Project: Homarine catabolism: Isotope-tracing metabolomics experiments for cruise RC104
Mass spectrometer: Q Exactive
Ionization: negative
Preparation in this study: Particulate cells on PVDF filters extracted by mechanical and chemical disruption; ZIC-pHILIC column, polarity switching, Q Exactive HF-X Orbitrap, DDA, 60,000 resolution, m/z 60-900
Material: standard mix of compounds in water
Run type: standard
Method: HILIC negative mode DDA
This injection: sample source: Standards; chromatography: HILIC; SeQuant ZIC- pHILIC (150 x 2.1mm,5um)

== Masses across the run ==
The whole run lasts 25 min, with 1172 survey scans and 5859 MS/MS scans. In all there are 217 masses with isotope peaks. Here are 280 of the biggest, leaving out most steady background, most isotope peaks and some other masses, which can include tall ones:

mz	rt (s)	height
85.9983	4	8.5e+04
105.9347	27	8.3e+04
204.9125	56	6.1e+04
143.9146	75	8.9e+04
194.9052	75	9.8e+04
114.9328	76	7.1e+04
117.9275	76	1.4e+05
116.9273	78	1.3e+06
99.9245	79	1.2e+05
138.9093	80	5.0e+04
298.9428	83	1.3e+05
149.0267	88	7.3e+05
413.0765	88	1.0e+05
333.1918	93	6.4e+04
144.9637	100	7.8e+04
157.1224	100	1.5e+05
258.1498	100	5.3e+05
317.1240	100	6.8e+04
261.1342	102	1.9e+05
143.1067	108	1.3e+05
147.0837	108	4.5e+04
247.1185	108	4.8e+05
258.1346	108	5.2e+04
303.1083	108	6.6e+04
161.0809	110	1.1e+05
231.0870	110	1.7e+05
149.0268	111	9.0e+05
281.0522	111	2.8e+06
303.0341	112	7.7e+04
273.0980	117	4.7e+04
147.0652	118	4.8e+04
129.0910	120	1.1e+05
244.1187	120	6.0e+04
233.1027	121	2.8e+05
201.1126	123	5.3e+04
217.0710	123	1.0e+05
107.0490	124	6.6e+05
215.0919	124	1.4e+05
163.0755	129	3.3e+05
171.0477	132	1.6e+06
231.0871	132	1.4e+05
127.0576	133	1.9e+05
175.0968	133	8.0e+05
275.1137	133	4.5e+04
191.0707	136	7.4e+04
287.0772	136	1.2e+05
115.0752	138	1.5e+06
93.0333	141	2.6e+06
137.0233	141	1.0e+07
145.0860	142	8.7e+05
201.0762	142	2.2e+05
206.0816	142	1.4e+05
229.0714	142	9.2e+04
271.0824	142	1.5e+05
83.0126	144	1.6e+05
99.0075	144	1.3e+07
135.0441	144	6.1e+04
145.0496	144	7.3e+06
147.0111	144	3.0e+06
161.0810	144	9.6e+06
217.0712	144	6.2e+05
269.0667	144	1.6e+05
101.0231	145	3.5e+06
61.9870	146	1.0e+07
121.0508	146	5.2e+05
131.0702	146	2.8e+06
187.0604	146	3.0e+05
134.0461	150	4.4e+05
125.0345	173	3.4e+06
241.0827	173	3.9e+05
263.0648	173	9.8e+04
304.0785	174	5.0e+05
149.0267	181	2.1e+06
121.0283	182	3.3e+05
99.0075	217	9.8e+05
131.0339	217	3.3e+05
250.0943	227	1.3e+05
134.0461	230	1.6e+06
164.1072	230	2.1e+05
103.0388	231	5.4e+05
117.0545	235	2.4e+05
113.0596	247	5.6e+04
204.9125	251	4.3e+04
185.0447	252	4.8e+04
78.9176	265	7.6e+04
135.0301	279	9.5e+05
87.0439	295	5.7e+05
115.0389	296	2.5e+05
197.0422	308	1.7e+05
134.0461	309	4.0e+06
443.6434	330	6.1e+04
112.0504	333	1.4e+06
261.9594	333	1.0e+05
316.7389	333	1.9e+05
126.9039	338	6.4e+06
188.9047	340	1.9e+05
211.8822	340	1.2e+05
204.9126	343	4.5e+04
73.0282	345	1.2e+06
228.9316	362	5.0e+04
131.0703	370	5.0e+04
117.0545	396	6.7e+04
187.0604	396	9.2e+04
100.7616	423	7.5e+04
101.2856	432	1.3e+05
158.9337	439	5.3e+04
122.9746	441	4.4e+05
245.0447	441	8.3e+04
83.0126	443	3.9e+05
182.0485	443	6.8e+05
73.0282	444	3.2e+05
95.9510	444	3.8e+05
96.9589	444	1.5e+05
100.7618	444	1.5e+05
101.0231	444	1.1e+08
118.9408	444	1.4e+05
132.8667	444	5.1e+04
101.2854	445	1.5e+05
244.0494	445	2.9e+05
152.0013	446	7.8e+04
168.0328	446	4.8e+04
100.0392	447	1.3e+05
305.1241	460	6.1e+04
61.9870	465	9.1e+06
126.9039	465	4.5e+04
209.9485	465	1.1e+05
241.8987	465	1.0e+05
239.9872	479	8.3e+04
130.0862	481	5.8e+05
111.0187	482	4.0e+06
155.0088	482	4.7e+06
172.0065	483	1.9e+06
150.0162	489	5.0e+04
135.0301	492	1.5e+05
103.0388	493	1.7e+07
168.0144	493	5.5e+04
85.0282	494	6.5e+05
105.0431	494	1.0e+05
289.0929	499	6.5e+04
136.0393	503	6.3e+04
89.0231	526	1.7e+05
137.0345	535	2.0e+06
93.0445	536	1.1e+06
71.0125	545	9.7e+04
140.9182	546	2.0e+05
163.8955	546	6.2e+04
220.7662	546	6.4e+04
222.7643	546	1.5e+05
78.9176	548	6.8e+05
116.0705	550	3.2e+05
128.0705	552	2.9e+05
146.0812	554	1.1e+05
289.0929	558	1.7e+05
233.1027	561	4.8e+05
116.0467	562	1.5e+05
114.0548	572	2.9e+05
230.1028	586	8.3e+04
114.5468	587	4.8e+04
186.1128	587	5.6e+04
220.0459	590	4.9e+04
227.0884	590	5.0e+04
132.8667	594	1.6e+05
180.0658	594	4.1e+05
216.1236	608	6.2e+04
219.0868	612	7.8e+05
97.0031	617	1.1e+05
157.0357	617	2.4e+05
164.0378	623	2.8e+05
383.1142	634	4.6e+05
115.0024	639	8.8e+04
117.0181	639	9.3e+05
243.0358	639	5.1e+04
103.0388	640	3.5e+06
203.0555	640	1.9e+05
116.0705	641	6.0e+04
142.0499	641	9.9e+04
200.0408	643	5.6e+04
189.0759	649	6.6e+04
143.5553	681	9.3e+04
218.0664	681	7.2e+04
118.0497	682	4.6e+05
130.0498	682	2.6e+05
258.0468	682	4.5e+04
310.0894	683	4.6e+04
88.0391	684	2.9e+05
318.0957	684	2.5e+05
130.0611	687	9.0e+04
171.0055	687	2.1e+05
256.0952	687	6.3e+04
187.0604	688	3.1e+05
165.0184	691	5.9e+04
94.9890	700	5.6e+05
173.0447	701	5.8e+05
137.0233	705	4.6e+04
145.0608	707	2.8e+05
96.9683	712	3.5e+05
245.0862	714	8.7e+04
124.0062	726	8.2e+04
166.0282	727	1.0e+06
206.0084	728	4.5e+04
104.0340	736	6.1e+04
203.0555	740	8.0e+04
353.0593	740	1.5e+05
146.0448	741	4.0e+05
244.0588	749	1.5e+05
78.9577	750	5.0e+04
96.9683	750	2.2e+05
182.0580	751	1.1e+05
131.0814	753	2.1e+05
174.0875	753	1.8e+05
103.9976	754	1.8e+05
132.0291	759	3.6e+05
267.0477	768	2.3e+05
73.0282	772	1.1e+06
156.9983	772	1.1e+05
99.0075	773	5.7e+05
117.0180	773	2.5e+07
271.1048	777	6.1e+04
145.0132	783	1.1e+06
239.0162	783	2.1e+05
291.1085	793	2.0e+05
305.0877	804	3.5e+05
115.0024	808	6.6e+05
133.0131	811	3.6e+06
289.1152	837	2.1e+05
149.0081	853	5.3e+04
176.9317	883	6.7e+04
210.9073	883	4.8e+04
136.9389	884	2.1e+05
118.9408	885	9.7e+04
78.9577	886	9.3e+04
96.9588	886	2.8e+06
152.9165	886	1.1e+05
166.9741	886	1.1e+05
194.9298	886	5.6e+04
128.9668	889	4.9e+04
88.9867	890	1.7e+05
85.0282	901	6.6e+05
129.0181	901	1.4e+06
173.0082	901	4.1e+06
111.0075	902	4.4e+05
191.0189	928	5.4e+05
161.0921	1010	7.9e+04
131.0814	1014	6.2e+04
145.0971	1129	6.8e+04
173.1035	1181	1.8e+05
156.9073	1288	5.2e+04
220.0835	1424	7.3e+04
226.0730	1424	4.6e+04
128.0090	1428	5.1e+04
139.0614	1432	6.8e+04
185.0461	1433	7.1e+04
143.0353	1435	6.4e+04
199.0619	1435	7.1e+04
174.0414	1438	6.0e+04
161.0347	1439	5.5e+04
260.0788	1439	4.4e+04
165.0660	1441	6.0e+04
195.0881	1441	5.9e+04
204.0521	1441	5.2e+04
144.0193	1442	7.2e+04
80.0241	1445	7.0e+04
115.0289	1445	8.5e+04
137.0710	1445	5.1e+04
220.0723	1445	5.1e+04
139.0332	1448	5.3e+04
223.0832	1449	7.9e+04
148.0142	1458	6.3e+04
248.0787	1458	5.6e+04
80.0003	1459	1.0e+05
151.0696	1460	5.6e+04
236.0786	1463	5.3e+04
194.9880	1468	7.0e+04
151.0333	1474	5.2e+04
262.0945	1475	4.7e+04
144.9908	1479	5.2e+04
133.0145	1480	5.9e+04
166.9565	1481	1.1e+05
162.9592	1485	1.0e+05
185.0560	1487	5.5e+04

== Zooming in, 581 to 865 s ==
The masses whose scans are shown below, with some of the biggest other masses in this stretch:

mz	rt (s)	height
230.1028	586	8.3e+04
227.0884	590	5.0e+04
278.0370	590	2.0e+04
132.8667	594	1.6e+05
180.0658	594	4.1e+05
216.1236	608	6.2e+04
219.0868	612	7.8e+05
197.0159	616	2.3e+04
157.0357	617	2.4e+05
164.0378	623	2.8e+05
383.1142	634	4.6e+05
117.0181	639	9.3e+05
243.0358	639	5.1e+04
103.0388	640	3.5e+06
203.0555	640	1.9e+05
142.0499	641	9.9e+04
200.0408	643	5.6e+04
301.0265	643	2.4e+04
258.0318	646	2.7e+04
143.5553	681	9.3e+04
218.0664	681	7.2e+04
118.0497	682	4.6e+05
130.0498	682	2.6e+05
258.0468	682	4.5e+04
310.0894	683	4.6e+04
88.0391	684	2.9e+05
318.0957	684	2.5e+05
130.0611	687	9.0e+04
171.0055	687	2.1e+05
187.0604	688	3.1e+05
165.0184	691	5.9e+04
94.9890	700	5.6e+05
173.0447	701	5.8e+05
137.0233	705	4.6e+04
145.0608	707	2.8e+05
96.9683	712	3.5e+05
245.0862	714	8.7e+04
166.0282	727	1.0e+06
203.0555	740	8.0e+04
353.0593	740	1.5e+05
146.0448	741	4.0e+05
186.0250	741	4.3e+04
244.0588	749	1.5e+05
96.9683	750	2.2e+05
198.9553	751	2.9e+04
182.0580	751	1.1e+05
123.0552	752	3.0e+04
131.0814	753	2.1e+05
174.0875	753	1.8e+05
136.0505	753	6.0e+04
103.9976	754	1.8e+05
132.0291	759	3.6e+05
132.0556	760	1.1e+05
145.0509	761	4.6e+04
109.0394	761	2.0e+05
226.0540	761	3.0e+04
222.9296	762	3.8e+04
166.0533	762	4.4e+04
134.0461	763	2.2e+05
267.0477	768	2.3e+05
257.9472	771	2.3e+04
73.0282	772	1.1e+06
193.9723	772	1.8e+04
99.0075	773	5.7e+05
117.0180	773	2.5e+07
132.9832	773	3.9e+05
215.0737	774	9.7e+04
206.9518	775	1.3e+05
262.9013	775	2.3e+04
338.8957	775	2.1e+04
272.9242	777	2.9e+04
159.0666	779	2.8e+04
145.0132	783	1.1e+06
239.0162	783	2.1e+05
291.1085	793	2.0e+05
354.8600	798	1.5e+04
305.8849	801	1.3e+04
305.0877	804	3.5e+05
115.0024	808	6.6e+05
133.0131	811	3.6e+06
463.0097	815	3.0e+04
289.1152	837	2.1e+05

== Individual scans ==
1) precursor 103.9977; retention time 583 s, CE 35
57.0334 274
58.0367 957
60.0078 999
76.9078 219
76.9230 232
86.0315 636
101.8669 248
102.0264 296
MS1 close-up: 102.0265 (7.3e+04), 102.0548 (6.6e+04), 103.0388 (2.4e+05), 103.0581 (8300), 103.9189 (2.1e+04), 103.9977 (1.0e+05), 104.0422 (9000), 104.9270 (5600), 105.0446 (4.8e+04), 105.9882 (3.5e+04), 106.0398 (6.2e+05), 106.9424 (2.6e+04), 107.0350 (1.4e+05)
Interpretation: Losses from the precursor: CO2 to 60.0078.

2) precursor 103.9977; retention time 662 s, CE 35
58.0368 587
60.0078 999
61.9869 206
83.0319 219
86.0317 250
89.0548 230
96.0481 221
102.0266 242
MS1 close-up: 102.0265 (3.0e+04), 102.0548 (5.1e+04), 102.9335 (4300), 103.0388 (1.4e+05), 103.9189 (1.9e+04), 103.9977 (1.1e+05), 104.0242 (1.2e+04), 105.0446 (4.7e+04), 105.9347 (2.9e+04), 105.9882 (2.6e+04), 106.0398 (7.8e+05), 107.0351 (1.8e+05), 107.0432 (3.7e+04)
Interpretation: Losses from the precursor: C2H2O to 61.9869, CO2 to 60.0078.

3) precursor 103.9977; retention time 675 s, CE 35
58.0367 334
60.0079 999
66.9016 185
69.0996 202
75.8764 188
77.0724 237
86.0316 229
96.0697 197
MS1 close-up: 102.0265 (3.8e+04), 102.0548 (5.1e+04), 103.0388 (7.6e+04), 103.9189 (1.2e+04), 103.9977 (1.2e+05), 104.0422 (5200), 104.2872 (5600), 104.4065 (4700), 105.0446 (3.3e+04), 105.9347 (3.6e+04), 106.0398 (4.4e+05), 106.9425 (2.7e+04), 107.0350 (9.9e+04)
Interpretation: Losses from the precursor: CO2 to 60.0079.

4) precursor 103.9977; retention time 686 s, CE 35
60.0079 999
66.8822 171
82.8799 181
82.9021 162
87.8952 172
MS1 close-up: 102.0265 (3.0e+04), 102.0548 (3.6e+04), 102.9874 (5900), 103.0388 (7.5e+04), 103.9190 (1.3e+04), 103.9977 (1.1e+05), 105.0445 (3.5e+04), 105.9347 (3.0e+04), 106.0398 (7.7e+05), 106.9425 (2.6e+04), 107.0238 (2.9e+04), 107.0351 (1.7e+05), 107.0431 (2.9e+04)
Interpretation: Reads as inorganic or metal-containing ion.

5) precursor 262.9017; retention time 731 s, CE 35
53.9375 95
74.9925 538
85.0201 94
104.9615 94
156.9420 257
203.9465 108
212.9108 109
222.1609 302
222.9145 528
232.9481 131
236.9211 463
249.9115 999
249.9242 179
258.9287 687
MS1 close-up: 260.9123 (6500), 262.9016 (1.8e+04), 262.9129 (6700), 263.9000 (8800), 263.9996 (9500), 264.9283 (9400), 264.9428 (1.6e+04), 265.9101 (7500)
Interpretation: Reads as inorganic or metal-containing ion.

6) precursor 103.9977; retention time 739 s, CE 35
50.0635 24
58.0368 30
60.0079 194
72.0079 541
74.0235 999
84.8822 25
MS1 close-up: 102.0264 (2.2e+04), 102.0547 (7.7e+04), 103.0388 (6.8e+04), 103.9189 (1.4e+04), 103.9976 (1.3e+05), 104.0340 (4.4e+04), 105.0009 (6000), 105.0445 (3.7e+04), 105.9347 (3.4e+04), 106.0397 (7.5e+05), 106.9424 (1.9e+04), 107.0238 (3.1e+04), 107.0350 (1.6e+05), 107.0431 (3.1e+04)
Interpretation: Losses from the precursor: CO2 to 60.0079. Fragments with one fitting formula: 72.0079 C2H2NO2-.

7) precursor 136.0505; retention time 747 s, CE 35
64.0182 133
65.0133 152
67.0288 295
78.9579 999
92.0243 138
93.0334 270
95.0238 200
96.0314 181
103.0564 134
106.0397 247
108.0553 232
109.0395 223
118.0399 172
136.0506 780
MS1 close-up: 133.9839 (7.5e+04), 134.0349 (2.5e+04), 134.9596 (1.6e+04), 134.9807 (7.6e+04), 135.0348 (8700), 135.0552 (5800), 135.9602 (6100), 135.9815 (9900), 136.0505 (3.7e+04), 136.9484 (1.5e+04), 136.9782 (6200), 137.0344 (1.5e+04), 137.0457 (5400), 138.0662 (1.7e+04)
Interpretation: Ion formula probably C6H6N3O-. A better scan would help confirm this.

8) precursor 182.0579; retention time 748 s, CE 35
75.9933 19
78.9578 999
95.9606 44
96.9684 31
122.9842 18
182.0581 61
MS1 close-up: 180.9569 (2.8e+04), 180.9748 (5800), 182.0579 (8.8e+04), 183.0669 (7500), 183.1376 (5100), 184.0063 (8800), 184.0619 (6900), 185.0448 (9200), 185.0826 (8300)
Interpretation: Reads as inorganic or metal-containing ion.

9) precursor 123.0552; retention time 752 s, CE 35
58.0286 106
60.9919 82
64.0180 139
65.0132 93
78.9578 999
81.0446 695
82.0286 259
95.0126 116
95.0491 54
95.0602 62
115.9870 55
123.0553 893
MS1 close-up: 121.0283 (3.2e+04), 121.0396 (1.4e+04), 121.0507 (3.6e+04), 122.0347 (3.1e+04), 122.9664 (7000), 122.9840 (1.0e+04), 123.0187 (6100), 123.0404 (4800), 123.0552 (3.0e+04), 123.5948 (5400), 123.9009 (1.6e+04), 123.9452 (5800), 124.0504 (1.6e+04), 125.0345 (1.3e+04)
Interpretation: Losses from the precursor: C2H2O to 81.0446. Fragments with one fitting formula: 95.0602 C5H7N2-, 82.0286 C4H4NO-, 81.0446 C4H5N2-.

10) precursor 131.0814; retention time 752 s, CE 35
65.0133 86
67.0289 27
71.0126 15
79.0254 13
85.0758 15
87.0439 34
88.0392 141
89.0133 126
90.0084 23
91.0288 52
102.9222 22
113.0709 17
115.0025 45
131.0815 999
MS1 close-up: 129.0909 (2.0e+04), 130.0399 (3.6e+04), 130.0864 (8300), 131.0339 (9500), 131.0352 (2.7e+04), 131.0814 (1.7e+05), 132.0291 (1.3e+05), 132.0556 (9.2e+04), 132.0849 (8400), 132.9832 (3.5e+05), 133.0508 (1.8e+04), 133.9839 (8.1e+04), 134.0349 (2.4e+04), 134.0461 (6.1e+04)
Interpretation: Ion formula probably C5H11N2O2-.
Fragment ions: 131.0815: C5H11N2O2- (precursor); 113.0709: C5H9N2O- loss of H2O; 88.0392: C3H6NO2- loss of C2H5N; 87.0439: C4H7O2- loss of CH4N2; 85.0758: C4H9N2- loss of CH2O2; 71.0126: C3H3O2- loss of C2H8N2; 67.0289: C3H3N2-; 65.0133: C3HN2-

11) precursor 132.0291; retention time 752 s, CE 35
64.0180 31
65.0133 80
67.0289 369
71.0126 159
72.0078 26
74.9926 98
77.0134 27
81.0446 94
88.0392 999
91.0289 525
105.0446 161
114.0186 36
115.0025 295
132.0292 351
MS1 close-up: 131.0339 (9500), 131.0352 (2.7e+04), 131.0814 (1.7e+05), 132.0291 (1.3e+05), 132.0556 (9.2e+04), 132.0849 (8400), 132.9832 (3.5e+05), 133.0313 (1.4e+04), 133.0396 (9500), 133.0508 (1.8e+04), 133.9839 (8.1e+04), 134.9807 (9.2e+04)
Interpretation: Ion formula C4H6NO4-; adduct and structure open. Likely class: Carboxylic acids and derivatives. A better scan would help confirm this.
Fragment ions: 132.0292: C4H6NO4- (precursor); 115.0025: C4H3O4- loss of NH3; 88.0392: C3H6NO2- loss of CO2; 71.0126: C3H3O2- loss of CH3NO2

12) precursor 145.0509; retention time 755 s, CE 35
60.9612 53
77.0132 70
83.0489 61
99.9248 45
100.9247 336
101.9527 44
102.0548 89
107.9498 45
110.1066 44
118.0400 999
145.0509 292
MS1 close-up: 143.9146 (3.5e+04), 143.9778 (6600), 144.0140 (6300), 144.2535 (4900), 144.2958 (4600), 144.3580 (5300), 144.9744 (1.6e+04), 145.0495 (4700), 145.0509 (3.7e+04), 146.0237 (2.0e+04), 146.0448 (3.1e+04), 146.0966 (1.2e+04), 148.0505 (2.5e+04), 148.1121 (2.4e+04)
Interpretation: Likely formula C7H6N4 ([M-H]-, ion C7H5N4-). A better scan would help confirm this.
Fragment ions: 145.0509: C7H5N4- (precursor); 118.0400: C6H4N3- loss of HCN; 77.0132: C4HN2- loss of C3H4N2

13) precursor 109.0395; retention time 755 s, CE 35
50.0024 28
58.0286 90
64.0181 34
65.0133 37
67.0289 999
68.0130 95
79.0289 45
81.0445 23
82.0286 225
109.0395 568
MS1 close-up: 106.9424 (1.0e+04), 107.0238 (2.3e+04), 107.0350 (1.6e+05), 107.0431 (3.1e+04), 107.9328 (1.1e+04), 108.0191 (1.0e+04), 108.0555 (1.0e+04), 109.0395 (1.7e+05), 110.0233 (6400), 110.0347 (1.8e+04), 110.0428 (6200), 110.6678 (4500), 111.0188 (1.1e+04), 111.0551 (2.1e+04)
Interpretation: Losses from the precursor: HCN to 82.0286, C2H2O to 67.0289. Fragments with one fitting formula: 82.0286 C4H4NO-, 68.0130 C3H2NO-, 67.0289 C3H3N2-.

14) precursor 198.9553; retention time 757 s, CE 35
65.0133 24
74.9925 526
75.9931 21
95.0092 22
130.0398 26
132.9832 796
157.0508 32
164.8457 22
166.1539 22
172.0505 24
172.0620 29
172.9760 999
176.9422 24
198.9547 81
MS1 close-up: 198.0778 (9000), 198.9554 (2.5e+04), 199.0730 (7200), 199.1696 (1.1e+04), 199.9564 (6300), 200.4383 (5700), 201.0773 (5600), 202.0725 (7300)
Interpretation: Reads as inorganic or metal-containing ion.

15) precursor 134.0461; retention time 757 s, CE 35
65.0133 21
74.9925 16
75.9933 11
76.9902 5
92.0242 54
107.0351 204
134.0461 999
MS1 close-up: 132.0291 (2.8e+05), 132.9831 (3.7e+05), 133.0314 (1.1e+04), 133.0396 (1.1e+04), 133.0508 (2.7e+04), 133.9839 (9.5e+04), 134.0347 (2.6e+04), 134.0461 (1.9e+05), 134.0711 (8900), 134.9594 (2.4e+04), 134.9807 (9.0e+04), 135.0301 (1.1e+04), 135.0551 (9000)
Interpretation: Losses from the precursor: HCN to 107.0351. Ranked ion formulas (unconfirmed): C4H8NO4-, score 0.36.

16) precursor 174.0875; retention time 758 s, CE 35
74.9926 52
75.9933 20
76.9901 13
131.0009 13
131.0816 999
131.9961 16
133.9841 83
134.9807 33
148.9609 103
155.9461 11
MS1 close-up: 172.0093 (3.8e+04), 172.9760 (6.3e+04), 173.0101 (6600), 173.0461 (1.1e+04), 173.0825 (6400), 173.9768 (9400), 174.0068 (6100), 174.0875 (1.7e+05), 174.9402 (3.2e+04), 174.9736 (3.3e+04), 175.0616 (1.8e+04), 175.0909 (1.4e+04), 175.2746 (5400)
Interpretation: Losses from the precursor: HNCO to 131.0816. Ranked ion formulas (unconfirmed): C6H12N3O3-, score 0.24.

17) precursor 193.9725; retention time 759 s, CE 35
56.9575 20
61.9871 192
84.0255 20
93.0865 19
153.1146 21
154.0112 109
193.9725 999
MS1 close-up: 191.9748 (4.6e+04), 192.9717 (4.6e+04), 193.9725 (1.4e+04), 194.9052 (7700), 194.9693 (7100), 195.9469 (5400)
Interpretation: Reads as inorganic or metal-containing ion. A better scan would help confirm this.

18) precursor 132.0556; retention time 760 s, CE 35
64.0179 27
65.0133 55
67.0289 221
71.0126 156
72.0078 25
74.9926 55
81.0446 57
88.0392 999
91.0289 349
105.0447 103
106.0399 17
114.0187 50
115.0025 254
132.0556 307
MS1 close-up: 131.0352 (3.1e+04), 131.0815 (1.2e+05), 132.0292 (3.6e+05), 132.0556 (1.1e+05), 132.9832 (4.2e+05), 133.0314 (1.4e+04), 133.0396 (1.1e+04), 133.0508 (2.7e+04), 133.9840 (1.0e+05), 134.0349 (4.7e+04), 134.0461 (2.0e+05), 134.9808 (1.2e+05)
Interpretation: Ion formula C7H6N3-; adduct and structure open. A better scan would help confirm this. Some main peaks are unassigned, so the spectrum may be mixed. The spectrum may be mixed.

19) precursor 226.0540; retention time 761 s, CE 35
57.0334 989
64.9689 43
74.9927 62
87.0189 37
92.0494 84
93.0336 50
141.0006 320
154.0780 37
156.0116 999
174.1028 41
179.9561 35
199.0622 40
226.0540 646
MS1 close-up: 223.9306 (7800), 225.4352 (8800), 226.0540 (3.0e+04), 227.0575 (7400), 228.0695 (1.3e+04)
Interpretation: [M-H]- of C10H13NO3S; best candidate, uncertain: N-(3-oxobutyl)benzenesulfonamide, CC(=O)CCNS(=O)(=O)c1ccccc1.
Fragment ions: 226.0540: C10H12NO3S- (precursor); 156.0116: C6H6NO2S- loss of C4H6O; 141.0006: C6H5O2S- loss of C4H7NO; 93.0336: C6H5O-; 92.0494: C6H6N-; 64.9689: HO2S-; 57.0334: C3H5O-
Candidates for C10H13NO3S [M-H]-, with the chance of each: 54% N-(3-oxobutyl)benzenesulfonamide, CC(=O)CCNS(=O)(=O)c1ccccc1; 3% CC(C=O)CNS(=O)(=O)c1ccccc1 (in silico); 43% other

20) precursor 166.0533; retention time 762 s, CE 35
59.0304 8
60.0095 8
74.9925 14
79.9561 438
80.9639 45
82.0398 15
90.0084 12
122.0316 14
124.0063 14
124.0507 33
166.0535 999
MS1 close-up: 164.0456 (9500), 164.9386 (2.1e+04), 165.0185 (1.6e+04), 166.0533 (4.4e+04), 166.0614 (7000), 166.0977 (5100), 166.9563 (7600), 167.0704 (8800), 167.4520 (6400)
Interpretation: Ranked ion formulas (unconfirmed): C5H12NO3S-, score 0.51. If right, neutral C5H13NO3S, [M-H]-.

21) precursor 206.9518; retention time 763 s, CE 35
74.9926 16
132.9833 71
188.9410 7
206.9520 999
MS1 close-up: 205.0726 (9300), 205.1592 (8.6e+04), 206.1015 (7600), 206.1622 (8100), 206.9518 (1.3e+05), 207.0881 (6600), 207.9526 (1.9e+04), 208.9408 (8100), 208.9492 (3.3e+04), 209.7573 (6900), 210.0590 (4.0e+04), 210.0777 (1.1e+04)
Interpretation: Reads as inorganic or metal-containing ion. A better scan would help confirm this.

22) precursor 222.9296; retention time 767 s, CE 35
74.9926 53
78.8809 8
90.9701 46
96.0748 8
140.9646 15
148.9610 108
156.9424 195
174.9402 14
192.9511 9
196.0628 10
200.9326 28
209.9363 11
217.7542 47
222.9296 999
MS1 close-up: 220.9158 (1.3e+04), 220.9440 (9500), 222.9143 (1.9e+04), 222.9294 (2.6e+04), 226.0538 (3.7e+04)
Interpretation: Reads as inorganic or metal-containing ion.

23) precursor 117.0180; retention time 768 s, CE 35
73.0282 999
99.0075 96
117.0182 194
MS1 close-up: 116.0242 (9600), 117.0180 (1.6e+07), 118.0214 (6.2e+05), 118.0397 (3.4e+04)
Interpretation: [M-H]- of C4H6O4, probably Succinic acid, O=C(O)CCC(=O)O.
Fragment ions: 117.0182: C4H5O4- (precursor); 99.0075: C4H3O3- loss of H2O; 73.0282: C3H5O2- loss of CO2
Candidates for C4H6O4 [M-H]-, with the chance of each: 72% Succinic acid, O=C(O)CCC(=O)O; 28% other

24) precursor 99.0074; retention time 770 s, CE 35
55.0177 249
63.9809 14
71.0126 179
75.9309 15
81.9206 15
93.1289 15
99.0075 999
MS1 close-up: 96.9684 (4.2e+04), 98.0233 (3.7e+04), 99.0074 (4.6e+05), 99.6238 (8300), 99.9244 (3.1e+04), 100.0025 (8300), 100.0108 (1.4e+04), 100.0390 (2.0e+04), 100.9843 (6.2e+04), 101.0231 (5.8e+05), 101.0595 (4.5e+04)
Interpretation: Losses from the precursor: CO to 71.0126, CO2 to 55.0177. Fragments with one fitting formula: 71.0126 C3H3O2-, 55.0177 C3H3O-.

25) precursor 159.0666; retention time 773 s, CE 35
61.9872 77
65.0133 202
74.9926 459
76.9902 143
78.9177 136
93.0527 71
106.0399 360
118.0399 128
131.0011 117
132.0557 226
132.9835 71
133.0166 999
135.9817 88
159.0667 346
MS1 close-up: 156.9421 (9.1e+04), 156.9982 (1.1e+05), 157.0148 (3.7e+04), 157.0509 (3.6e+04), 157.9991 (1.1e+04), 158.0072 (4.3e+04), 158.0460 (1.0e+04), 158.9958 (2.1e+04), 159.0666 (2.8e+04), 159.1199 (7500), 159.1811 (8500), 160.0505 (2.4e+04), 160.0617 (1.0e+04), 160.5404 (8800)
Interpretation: Ion formula probably C8H7N4-. The call may need more than this one scan. The spectrum may be mixed.

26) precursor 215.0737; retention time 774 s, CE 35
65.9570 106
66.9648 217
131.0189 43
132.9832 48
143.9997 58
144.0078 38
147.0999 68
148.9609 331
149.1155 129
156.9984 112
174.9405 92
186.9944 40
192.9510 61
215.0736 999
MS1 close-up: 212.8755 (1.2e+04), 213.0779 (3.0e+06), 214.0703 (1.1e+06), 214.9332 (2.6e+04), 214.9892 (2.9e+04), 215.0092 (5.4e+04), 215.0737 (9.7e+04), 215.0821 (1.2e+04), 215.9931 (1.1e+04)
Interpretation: Unassigned. The spectrum may be mixed.

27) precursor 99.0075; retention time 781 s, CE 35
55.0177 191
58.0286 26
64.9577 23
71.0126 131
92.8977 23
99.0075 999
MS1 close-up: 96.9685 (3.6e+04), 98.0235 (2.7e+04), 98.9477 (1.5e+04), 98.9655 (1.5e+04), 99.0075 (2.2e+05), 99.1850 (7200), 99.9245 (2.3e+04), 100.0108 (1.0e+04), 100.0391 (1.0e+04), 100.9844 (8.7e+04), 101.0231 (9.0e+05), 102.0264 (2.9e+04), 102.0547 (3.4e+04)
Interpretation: Losses from the precursor: CO to 71.0126, CO2 to 55.0177. Fragments with one fitting formula: 71.0126 C3H3O2-, 55.0177 C3H3O-.

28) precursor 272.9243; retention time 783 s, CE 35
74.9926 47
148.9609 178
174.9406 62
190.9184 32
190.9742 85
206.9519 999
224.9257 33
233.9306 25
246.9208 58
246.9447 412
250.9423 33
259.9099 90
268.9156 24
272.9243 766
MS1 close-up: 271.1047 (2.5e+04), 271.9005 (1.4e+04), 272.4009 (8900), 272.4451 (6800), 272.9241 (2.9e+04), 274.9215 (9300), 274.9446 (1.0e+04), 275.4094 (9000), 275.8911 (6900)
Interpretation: Reads as inorganic or metal-containing ion.

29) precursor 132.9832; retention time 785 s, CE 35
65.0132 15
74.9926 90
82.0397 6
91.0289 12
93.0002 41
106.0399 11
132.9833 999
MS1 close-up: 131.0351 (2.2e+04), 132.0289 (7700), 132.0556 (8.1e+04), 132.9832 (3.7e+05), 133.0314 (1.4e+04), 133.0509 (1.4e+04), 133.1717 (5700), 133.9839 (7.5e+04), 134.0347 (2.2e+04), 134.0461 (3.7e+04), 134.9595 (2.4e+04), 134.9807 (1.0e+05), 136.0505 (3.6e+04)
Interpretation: Not annotated.

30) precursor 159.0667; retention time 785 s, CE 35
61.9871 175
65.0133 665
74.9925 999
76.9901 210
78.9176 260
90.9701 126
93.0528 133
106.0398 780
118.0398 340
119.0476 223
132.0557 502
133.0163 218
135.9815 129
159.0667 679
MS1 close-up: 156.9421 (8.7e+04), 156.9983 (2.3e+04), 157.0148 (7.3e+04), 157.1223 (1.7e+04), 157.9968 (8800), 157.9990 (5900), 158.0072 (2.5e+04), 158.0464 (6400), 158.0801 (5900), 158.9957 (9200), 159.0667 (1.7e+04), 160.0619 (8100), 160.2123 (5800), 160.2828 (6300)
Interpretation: Ion formula probably C8H7N4-. The call may need more than this one scan.
Fragment ions: 159.0667: C8H7N4- (precursor); 132.0557: C7H6N3- loss of HCN; 119.0476: C6H5N3-•; 118.0398: C6H4N3- loss of C2H3N; 106.0398: C5H4N3- loss of C3H3N; 65.0133: C3HN2- loss of C5H6N2

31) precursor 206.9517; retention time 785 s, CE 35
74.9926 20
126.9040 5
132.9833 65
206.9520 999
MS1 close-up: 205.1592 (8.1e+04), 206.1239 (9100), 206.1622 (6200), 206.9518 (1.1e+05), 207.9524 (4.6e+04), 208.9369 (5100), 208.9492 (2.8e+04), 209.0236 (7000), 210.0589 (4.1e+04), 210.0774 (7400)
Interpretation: Reads as inorganic or metal-containing ion. A better scan would help confirm this.

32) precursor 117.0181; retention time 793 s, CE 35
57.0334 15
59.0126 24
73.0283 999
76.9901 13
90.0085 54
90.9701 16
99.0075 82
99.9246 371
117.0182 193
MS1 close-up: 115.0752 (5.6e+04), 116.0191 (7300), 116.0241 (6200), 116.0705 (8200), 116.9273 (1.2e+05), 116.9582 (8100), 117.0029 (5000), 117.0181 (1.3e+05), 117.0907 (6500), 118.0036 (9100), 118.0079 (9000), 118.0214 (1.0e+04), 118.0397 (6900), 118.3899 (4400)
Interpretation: [M-H]- of C4H6O4, probably Succinic acid, O=C(O)CCC(=O)O. The spectrum may be mixed.
Fragment ions: 117.0182: C4H5O4- (precursor); 99.0075: C4H3O3- loss of H2O; 73.0283: C3H5O2- loss of CO2
Candidates for C4H6O4 [M-H]-, with the chance of each: 71% Succinic acid, O=C(O)CCC(=O)O; 29% other

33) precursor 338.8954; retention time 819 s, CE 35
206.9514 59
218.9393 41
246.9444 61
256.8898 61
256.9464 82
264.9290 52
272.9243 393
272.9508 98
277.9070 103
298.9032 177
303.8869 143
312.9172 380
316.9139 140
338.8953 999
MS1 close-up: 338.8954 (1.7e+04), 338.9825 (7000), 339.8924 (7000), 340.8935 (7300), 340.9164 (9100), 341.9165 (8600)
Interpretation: Reads as inorganic or metal-containing ion.

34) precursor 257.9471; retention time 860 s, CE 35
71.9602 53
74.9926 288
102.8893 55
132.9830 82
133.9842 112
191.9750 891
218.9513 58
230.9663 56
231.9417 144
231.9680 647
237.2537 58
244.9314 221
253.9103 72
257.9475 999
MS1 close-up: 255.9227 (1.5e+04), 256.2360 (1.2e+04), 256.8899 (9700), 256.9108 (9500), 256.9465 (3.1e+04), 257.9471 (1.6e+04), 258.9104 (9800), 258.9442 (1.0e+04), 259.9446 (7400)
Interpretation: Reads as inorganic or metal-containing ion.

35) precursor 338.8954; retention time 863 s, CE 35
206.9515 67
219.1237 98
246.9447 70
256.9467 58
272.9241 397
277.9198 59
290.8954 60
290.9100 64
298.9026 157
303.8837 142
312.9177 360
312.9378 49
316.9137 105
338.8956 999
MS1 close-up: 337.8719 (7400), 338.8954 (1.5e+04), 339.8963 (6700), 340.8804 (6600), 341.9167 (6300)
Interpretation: Reads as inorganic or metal-containing ion.

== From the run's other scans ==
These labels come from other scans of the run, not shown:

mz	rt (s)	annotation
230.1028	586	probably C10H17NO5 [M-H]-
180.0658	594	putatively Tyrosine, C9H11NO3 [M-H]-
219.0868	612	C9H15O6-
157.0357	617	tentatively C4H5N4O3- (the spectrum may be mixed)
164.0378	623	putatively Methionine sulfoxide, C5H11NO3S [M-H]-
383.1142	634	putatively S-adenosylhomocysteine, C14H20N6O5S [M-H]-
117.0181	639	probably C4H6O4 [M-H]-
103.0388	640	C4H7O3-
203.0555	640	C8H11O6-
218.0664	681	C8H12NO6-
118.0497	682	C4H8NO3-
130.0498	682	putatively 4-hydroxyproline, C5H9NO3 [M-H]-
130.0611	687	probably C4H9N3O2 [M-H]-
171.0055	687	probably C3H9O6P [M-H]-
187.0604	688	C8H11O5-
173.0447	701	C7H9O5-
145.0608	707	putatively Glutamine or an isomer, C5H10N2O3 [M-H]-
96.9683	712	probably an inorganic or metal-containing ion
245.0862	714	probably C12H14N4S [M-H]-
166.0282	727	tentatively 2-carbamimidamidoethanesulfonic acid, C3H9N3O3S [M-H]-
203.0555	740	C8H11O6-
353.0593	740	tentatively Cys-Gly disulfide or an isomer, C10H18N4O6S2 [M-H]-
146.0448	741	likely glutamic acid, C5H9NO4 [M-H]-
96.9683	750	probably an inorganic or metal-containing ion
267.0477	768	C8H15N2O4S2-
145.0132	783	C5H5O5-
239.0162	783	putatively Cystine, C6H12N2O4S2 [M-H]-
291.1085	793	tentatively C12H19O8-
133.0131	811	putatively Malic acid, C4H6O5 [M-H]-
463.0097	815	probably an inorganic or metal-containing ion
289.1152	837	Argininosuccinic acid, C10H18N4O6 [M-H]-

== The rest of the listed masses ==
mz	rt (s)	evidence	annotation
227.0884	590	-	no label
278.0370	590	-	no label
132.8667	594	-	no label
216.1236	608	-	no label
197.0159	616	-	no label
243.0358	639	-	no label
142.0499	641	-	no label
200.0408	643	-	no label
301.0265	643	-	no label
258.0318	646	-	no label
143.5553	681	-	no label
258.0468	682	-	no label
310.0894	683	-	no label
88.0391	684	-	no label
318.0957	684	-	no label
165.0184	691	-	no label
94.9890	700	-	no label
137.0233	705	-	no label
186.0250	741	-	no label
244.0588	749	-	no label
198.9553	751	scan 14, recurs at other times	probably an inorganic or metal-containing ion (perhaps background, or a peak's tail)
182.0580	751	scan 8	probably an inorganic or metal-containing ion
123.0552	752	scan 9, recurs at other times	no label (perhaps background, or a peak's tail)
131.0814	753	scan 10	tentatively C5H11N2O2-
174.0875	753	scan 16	no label
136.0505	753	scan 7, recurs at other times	tentatively C6H6N3O- (perhaps background, or a peak's tail)
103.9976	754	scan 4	probably an inorganic or metal-containing ion
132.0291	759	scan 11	probably C4H6NO4-
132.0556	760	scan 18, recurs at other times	probably C7H6N3- (the spectrum may be mixed) (perhaps background, or a peak's tail)
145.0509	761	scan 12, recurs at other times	probably C7H6N4 [M-H]- (perhaps background, or a peak's tail)
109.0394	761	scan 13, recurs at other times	no label (perhaps background, or a peak's tail)
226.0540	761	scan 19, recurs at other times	tentatively N-(3-oxobutyl)benzenesulfonamide, C10H13NO3S [M-H]- (perhaps background, or a peak's tail)
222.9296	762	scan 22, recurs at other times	probably an inorganic or metal-containing ion (perhaps background, or a peak's tail)
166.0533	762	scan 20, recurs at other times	no label (perhaps background, or a peak's tail)
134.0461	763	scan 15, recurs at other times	no label (perhaps background, or a peak's tail)
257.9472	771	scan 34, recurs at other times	probably an inorganic or metal-containing ion (perhaps background, or a peak's tail)
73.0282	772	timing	probably an in-source fragment of the molecule that gives 117.0180 (likely Succinic acid)
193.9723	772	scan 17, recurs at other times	probably an inorganic or metal-containing ion (perhaps background, or a peak's tail)
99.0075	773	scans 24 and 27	no label
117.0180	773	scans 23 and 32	likely Succinic acid, C4H6O4 [M-H]-
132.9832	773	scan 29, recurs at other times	no label (perhaps background, or a peak's tail)
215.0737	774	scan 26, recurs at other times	no label (perhaps background, or a peak's tail)
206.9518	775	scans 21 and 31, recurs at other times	probably an inorganic or metal-containing ion (perhaps background, or a peak's tail)
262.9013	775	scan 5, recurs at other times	probably an inorganic or metal-containing ion (perhaps background, or a peak's tail)
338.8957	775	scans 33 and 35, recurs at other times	probably an inorganic or metal-containing ion (perhaps background, or a peak's tail)
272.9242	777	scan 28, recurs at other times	probably an inorganic or metal-containing ion (perhaps background, or a peak's tail)
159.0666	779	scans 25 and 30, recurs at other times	tentatively C8H7N4- (the spectrum may be mixed) (perhaps background, or a peak's tail)
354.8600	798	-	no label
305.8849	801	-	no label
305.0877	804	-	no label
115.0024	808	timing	probably [M-H-H2O]- of the molecule that gives 133.0131 (putatively Malic acid)

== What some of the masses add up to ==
- At 773 s, 2 masses probably come from one molecule, likely Succinic acid (C4H6O4): 117.0180 [M-H]- and 73.0282 fragment.
- At 811 s, 2 masses probably come from one molecule, putatively Malic acid (C4H6O5): 133.0131 [M-H]- and 115.0024 [M-H-H2O]-.